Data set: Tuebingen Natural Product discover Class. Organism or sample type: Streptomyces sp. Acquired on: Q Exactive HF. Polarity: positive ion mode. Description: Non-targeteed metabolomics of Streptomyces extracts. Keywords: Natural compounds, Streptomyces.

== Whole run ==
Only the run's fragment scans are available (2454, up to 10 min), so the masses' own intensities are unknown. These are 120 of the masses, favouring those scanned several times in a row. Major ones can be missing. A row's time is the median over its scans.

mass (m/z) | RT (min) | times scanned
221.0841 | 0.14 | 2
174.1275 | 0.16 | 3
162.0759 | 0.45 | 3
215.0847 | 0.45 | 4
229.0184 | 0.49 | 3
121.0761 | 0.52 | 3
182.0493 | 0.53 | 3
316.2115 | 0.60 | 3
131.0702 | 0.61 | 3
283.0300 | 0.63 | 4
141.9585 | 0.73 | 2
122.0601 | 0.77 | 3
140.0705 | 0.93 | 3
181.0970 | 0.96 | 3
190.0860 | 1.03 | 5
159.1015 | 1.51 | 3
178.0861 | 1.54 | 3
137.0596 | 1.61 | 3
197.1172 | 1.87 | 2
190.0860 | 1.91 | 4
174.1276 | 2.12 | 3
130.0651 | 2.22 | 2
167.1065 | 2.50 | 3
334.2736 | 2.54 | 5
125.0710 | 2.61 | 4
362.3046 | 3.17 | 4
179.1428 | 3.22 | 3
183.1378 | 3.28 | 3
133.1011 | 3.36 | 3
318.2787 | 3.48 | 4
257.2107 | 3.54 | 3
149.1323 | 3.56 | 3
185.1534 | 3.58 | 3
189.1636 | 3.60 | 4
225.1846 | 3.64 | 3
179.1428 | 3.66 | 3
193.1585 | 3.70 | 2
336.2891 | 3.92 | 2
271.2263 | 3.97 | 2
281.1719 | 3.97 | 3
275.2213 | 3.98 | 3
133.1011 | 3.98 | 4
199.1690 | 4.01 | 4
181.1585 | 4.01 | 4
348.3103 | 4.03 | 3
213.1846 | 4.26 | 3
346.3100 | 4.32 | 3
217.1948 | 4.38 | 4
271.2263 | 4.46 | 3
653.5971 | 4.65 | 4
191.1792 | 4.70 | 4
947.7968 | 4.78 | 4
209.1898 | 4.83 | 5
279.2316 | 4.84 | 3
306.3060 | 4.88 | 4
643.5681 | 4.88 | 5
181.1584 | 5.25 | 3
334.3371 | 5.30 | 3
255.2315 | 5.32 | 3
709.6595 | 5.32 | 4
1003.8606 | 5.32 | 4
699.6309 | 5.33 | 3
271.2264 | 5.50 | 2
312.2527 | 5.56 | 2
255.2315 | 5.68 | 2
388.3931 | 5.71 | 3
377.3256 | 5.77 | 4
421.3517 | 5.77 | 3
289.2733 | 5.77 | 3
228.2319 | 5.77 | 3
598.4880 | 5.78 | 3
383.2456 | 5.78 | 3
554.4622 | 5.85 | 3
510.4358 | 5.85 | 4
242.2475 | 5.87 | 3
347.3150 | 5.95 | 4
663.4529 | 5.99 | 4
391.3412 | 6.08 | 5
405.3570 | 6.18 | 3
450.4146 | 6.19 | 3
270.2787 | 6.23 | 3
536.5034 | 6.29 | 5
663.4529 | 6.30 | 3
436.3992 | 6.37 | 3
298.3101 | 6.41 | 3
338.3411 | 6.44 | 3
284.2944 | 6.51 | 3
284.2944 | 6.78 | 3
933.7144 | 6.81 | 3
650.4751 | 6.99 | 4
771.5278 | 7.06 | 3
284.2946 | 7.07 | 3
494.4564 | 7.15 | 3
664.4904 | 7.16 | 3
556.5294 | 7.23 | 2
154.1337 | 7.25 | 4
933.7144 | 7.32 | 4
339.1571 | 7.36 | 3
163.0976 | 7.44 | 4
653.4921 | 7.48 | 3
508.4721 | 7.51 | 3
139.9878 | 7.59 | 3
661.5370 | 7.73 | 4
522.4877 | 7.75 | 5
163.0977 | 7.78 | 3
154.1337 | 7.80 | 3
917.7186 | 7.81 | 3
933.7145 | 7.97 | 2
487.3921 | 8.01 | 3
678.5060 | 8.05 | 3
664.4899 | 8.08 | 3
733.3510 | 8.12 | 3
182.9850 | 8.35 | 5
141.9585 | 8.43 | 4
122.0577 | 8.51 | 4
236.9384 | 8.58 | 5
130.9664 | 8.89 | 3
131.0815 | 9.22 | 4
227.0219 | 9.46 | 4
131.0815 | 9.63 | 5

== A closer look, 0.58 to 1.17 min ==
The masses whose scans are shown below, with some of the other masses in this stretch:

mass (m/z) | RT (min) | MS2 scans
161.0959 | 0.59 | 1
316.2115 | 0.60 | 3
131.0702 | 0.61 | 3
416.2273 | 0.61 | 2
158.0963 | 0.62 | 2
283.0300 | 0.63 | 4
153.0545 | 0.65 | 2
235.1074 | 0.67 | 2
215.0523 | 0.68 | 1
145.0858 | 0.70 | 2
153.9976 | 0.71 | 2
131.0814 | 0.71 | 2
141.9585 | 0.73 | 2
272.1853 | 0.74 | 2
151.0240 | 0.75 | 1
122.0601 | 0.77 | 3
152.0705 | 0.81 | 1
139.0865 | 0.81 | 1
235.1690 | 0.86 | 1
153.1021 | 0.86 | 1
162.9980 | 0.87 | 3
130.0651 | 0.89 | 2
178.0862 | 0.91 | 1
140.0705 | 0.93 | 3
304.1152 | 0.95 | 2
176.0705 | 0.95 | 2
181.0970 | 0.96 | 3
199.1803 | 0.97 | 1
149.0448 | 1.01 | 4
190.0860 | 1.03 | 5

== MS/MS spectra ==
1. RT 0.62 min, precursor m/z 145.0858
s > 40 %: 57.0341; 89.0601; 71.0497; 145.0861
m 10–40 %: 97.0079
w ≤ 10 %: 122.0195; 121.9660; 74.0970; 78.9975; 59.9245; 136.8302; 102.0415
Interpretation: Composition C7H13O3+; not identified further.
Assigned peaks: 57.0341 = C3H5O+ (loss of C4H8O2); 71.0497 = C4H7O+ (loss of C3H6O2); 89.0601 = C4H9O2+ (loss of C3H4O); 145.0861 = C7H13O3+ precursor

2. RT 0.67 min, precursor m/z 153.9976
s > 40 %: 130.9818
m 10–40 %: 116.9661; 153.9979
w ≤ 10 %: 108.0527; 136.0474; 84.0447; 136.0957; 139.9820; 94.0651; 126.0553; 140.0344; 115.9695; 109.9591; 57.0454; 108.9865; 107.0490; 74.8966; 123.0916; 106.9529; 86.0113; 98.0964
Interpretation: Likely inorganic or metal-containing ion.

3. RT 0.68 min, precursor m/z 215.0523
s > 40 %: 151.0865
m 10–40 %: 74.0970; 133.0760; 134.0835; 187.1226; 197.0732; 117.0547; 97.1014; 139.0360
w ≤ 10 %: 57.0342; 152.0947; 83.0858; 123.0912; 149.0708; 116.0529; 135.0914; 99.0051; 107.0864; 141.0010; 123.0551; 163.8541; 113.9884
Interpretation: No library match. Formula: undetermined. Low-mass fragments fit 123.0551 C6H7N2O+, 117.0547 C5H9O3+.

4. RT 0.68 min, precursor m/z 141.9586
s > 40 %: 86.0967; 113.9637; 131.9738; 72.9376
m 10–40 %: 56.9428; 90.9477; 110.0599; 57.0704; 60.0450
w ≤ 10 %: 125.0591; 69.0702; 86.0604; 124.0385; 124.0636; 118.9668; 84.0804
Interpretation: Likely inorganic or metal-containing ion.

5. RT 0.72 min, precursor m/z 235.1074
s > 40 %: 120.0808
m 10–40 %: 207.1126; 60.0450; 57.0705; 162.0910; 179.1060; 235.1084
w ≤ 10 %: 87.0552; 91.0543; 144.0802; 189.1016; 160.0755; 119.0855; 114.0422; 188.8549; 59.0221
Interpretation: Tentatively CYCLO(-PHE-SER), O=C1NC(Cc2ccccc2)C(=O)NC1CO or a related isomer (C12H14N2O3, [M+H]+). Class: Carboxylic acids and derivatives.
Assigned peaks: 57.0705 = C4H9+; 60.0450 = C2H6NO+; 87.0552 = C3H7N2O+; 91.0543 = C7H7+; 120.0808 = C8H10N+; 144.0802 = C10H10N+ (loss of C2H5NO3); 160.0755 = C10H10NO+ (loss of C2H5NO2); 162.0910 = C10H12NO+ (loss of C2H3NO2); 207.1126 = C11H15N2O2+ (loss of CO); 235.1084 = C12H15N2O3+ precursor

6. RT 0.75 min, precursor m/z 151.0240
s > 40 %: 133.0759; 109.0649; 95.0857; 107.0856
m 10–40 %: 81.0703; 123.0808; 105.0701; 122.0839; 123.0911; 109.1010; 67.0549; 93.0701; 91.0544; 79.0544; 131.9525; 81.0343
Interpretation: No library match. Formula: undetermined.

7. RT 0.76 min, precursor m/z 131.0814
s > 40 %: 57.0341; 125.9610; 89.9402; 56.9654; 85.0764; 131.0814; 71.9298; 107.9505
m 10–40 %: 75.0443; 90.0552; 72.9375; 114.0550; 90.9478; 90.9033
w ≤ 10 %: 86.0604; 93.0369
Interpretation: Ion C5H11N2O2+, likely [M+H]+ of C5H10N2O2; structure open. Much of the strong signal is not assigned to this ion.

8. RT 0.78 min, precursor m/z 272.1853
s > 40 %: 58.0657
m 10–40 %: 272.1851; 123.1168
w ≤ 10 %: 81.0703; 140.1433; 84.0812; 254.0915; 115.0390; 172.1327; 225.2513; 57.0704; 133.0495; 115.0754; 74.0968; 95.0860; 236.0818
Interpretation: Ion C14H26NO4+, likely [M+H]+ of C14H25NO4; structure open. Class: Fatty Acyls.
Assigned peaks: 58.0657 = C3H8N+; 81.0703 = C6H9+; 84.0812 = C5H10N+; 115.0390 = C5H7O3+; 123.1168 = C9H15+; 140.1433 = C9H18N+; 272.1851 = C14H26NO4+ precursor
Possible structures for C14H25NO4 [M+H]+ (probability): 25% COC(=O)CCC(=O)OC1CC(C)(C)NC(C)(C)C1; 23% CC1(C)CC(OC(=O)CCCC(=O)O)CC(C)(C)N1; 4% CC(CC(=O)OC1CC(C)(C)NC(C)(C)C1)C(=O)O; 48% not listed

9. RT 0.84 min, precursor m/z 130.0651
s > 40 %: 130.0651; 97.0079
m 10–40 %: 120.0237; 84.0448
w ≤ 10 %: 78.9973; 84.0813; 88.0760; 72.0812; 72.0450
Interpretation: Composition C9H8N+; not identified further.

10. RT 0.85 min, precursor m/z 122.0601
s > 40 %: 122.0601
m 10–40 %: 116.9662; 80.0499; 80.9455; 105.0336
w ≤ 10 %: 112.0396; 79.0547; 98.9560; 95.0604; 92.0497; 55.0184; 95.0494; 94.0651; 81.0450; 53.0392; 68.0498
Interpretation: Best ion formula, uncertain: C7H8NO+.

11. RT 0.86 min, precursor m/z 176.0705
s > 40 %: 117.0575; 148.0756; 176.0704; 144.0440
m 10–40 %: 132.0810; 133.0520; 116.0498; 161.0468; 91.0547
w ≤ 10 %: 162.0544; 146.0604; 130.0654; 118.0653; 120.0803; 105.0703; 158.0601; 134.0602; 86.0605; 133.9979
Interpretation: Ion C10H10NO2+, likely [M+H]+ of C10H9NO2; structure open.
Assigned peaks: 91.0547 = C7H7+ (loss of C3H3NO2); 105.0703 = C8H9+ (loss of C2HNO2); 116.0498 = C8H6N+ (loss of C2H4O2); 117.0575 = C8H7N+•; 118.0653 = C8H8N+ (loss of C2H2O2); 120.0803 = C8H10N+ (loss of C2O2); 130.0654 = C9H8N+ (loss of CH2O2); 132.0810 = C9H10N+ (loss of CO2); 133.0520 = C8H7NO+•; 134.0602 = C8H8NO+ (loss of C2H2O); 144.0440 = C9H6NO+ (loss of CH4O); 146.0604 = C9H8NO+ (loss of CH2O); 148.0756 = C9H10NO+ (loss of CO); 158.0601 = C10H8NO+ (loss of H2O); 161.0468 = C9H7NO2+•; 162.0544 = C9H8NO2+ (loss of CH2); 176.0704 = C10H10NO2+ precursor
Possible structures for C10H9NO2 [M+H]+ (probability): 12% Methyl indole-3-carboxylate, COC(=O)c1c[nH]c2ccccc12; 88% not listed

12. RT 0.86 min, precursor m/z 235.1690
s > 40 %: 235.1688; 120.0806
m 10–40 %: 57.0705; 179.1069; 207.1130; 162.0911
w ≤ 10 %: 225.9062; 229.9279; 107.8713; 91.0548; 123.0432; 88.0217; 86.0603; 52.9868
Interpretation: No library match. Formula: undetermined. Mass differences fit C4H8 to 179.1069. Low-mass fragments fit 91.0548 C7H7+.

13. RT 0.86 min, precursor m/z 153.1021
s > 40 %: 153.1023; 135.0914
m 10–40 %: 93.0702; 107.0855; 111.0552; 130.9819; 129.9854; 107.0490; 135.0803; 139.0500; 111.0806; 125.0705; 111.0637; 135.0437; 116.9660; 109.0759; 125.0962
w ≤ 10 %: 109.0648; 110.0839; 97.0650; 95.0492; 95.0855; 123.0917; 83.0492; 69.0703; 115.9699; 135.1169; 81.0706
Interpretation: Composition C8H13N2O+; not identified further.
Assigned peaks: 69.0703 = C5H9+ (loss of C3H4N2O); 81.0706 = C6H9+ (loss of C2H4N2O); 83.0492 = C5H7O+ (loss of C3H6N2); 93.0702 = C7H9+ (loss of CH4N2O); 95.0492 = C6H7O+ (loss of C2H6N2); 95.0855 = C7H11+ (loss of CH2N2O); 97.0650 = C6H9O+ (loss of C2H4N2); 107.0490 = C7H7O+ (loss of CH6N2); 109.0648 = C7H9O+ (loss of CH4N2); 109.0759 = C6H9N2+ (loss of C2H4O); 111.0552 = C5H7N2O+ (loss of C3H6); 111.0806 = C7H11O+ (loss of CH2N2); 123.0917 = C7H11N2+ (loss of CH2O); 125.0705 = C6H9N2O+ (loss of C2H4); 135.0914 = C8H11N2+ (loss of H2O); 153.1023 = C8H13N2O+ precursor

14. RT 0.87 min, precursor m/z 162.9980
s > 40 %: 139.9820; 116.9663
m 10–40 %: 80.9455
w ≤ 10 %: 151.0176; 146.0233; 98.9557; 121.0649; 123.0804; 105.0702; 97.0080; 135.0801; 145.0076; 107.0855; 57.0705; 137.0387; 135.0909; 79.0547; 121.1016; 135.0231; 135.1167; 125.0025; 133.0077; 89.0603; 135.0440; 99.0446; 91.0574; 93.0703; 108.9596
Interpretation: Likely inorganic or metal-containing ion.

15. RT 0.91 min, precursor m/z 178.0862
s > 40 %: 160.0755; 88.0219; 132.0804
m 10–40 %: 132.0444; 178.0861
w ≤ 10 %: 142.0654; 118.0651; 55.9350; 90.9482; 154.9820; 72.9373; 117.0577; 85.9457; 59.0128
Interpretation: Ion C10H12NO2+, likely [M+H]+ of C10H11NO2; structure open.
Assigned peaks: 118.0651 = C8H8N+ (loss of C2H4O2); 132.0444 = C8H6NO+ (loss of C2H6O); 132.0804 = C9H10N+ (loss of CH2O2); 142.0654 = C10H8N+ (loss of 2 H2O); 160.0755 = C10H10NO+ (loss of H2O); 178.0861 = C10H12NO2+ precursor
Possible structures for C10H11NO2 [M+H]+ (probability): 9% 3-(2-hydroxyethyl)-1,3-dihydroindol-2-one, O=C1Nc2ccccc2C1CCO; 8% 3-hydroxy-1,3,4,5-tetrahydro-1-benzazepin-2-one, O=C1Nc2ccccc2CCC1O; 4% 3a-Hydroxyfuroindoline, OC12CCOC1Nc1ccccc12; 3% CC1c2ccccc2NC(=O)C1O (in silico); 76% not listed

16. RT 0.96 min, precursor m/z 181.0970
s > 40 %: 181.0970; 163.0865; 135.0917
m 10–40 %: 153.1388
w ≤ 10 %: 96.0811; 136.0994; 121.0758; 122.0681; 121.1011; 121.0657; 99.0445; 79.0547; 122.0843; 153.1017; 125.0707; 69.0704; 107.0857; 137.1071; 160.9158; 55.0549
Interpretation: Composition C9H13N2O2+; not identified further.
Assigned peaks: 55.0549 = C4H7+; 69.0704 = C5H9+; 79.0547 = C6H7+; 96.0811 = C6H10N+ (loss of C3H3NO2); 99.0445 = C5H7O2+ (loss of C4H6N2); 107.0857 = C8H11+ (loss of CH2N2O2); 121.0657 = C8H9O+ (loss of CH4N2O); 121.0758 = C7H9N2+ (loss of C2H4O2); 125.0707 = C6H9N2O+ (loss of C3H4O); 135.0917 = C8H11N2+ (loss of CH2O2); 136.0994 = C8H12N2+•; 137.1071 = C8H13N2+ (loss of CO2); 153.1017 = C8H13N2O+ (loss of CO); 163.0865 = C9H11N2O+ (loss of H2O); 181.0970 = C9H13N2O2+ precursor

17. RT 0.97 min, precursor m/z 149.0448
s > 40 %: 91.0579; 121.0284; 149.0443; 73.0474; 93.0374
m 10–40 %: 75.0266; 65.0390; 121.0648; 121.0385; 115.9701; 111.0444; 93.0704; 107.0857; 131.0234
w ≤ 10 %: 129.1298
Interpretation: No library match. Formula: undetermined. Low-mass fragments fit 111.0444 C6H7O2+.

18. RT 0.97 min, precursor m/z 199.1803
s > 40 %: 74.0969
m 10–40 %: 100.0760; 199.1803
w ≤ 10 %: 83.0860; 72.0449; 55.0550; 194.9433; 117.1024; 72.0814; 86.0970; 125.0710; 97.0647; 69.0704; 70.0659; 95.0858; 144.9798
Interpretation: Ion C11H23N2O+, likely [M+H]+ of C11H22N2O; structure open. Class: Organic carbonic acids and derivatives.
Assigned peaks: 72.0449 = C3H6NO+; 74.0969 = C4H12N+; 83.0860 = C6H11+; 100.0760 = C5H10NO+ (loss of C6H13N); 199.1803 = C11H23N2O+ precursor
Possible structures for C11H22N2O [M+H]+ (probability): 20% 3-cyclohexyl-1,1-diethylurea, CCN(CC)C(=O)NC1CCCCC1; 80% not listed

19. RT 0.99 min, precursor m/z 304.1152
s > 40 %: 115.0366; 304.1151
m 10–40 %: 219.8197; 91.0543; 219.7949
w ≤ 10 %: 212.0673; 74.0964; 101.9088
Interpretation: Ion C14H19NNaO5+, likely [M+Na]+ of C14H19NO5; structure open.
Assigned peaks: 74.0964 = C4H12N+; 91.0543 = C7H7+; 115.0366 = C3H8NaO3+; 304.1151 = C14H19NNaO5+ precursor

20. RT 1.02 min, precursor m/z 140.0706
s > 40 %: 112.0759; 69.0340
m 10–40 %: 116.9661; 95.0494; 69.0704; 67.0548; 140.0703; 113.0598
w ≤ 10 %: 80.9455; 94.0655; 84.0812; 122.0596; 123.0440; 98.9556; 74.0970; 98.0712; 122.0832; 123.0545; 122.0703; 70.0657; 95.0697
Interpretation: Composition C7H10NO2+; not identified further.
Assigned peaks: 67.0548 = C5H7+ (loss of C2H3NO2); 69.0340 = C4H5O+ (loss of C3H5NO); 69.0704 = C5H9+ (loss of C2HNO2); 84.0812 = C5H10N+ (loss of C2O2); 94.0655 = C6H8N+ (loss of CH2O2); 95.0494 = C6H7O+ (loss of CH3NO); 112.0759 = C6H10NO+ (loss of CO); 113.0598 = C6H9O2+ (loss of HCN); 122.0596 = C7H8NO+ (loss of H2O); 140.0703 = C7H10NO2+ precursor
Possible structures (probability): 5% 5-methyl-6-oxopiperidine-2-carboxylic acid, CC1CCC(C(=O)O)NC1=O as [M+H-H2O]+; 3% 3,5-dimethyl-3H-pyridine-2,6-dione, CC1=CC(C)C(=O)NC1=O as [M+H]+; 3% CCC1=C(C)C(=O)NC1=O as [M+H]+; 89% not listed

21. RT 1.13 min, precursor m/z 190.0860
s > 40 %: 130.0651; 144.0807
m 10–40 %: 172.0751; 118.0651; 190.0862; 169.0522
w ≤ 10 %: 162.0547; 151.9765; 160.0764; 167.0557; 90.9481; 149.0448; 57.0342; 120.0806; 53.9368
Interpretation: Ion C11H12NO2+, likely [M+H]+ of C11H11NO2; structure open. Class: Indoles and derivatives.
Assigned peaks: 118.0651 = C8H8N+ (loss of C3H4O2); 130.0651 = C9H8N+ (loss of C2H4O2); 144.0807 = C10H10N+ (loss of CH2O2); 160.0764 = C10H10NO+ (loss of CH2O); 162.0547 = C9H8NO2+ (loss of C2H4); 172.0751 = C11H10NO+ (loss of H2O); 190.0862 = C11H12NO2+ precursor
Possible structures for C11H11NO2 [M+H]+ (probability): 25% 2-hydroxy-3-(1H-indol-3-yl)propanal, O=CC(O)Cc1c[nH]c2ccccc12; 5% 2-hydroxy-3-(1H-indol-2-yl)propanal, O=CC(O)Cc1cc2ccccc2[nH]1; 70% not listed

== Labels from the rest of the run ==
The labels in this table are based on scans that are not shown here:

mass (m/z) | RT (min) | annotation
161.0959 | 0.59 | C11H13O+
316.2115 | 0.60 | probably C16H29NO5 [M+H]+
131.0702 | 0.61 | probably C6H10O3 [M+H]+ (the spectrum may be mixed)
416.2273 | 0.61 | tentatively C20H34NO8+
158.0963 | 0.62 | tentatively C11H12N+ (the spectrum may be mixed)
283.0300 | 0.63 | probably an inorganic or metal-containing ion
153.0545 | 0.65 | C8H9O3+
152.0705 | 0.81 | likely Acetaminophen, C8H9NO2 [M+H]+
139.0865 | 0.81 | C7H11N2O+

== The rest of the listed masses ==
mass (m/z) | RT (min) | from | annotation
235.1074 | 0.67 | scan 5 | tentatively CYCLO(-PHE-SER) or an isomer, C12H14N2O3 [M+H]+
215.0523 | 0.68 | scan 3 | unassigned
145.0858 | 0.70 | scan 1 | C7H13O3+
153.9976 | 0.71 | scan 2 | probably an inorganic or metal-containing ion
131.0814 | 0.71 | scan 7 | probably C5H10N2O2 [M+H]+ (the spectrum may be mixed)
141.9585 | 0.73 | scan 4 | probably an inorganic or metal-containing ion
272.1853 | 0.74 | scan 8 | probably C14H25NO4 [M+H]+
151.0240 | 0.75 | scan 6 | unassigned
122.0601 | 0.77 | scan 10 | tentatively C7H8NO+
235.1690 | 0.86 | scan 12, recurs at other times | unassigned (perhaps background, or a peak's tail)
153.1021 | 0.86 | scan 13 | C8H13N2O+
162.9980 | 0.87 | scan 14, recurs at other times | probably an inorganic or metal-containing ion (perhaps background, or a peak's tail)
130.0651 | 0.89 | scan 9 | probably C9H8N+
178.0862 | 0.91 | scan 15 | probably C10H11NO2 [M+H]+
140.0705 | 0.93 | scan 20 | C7H10NO2+
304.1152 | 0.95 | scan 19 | probably C14H19NO5 [M+Na]+
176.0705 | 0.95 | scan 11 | probably C10H9NO2 [M+H]+
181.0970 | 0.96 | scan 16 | C9H13N2O2+
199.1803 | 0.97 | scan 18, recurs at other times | probably C11H22N2O [M+H]+ (perhaps background, or a peak's tail)
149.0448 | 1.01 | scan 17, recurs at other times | unassigned (perhaps background, or a peak's tail)
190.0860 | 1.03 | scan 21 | probably C11H11NO2 [M+H]+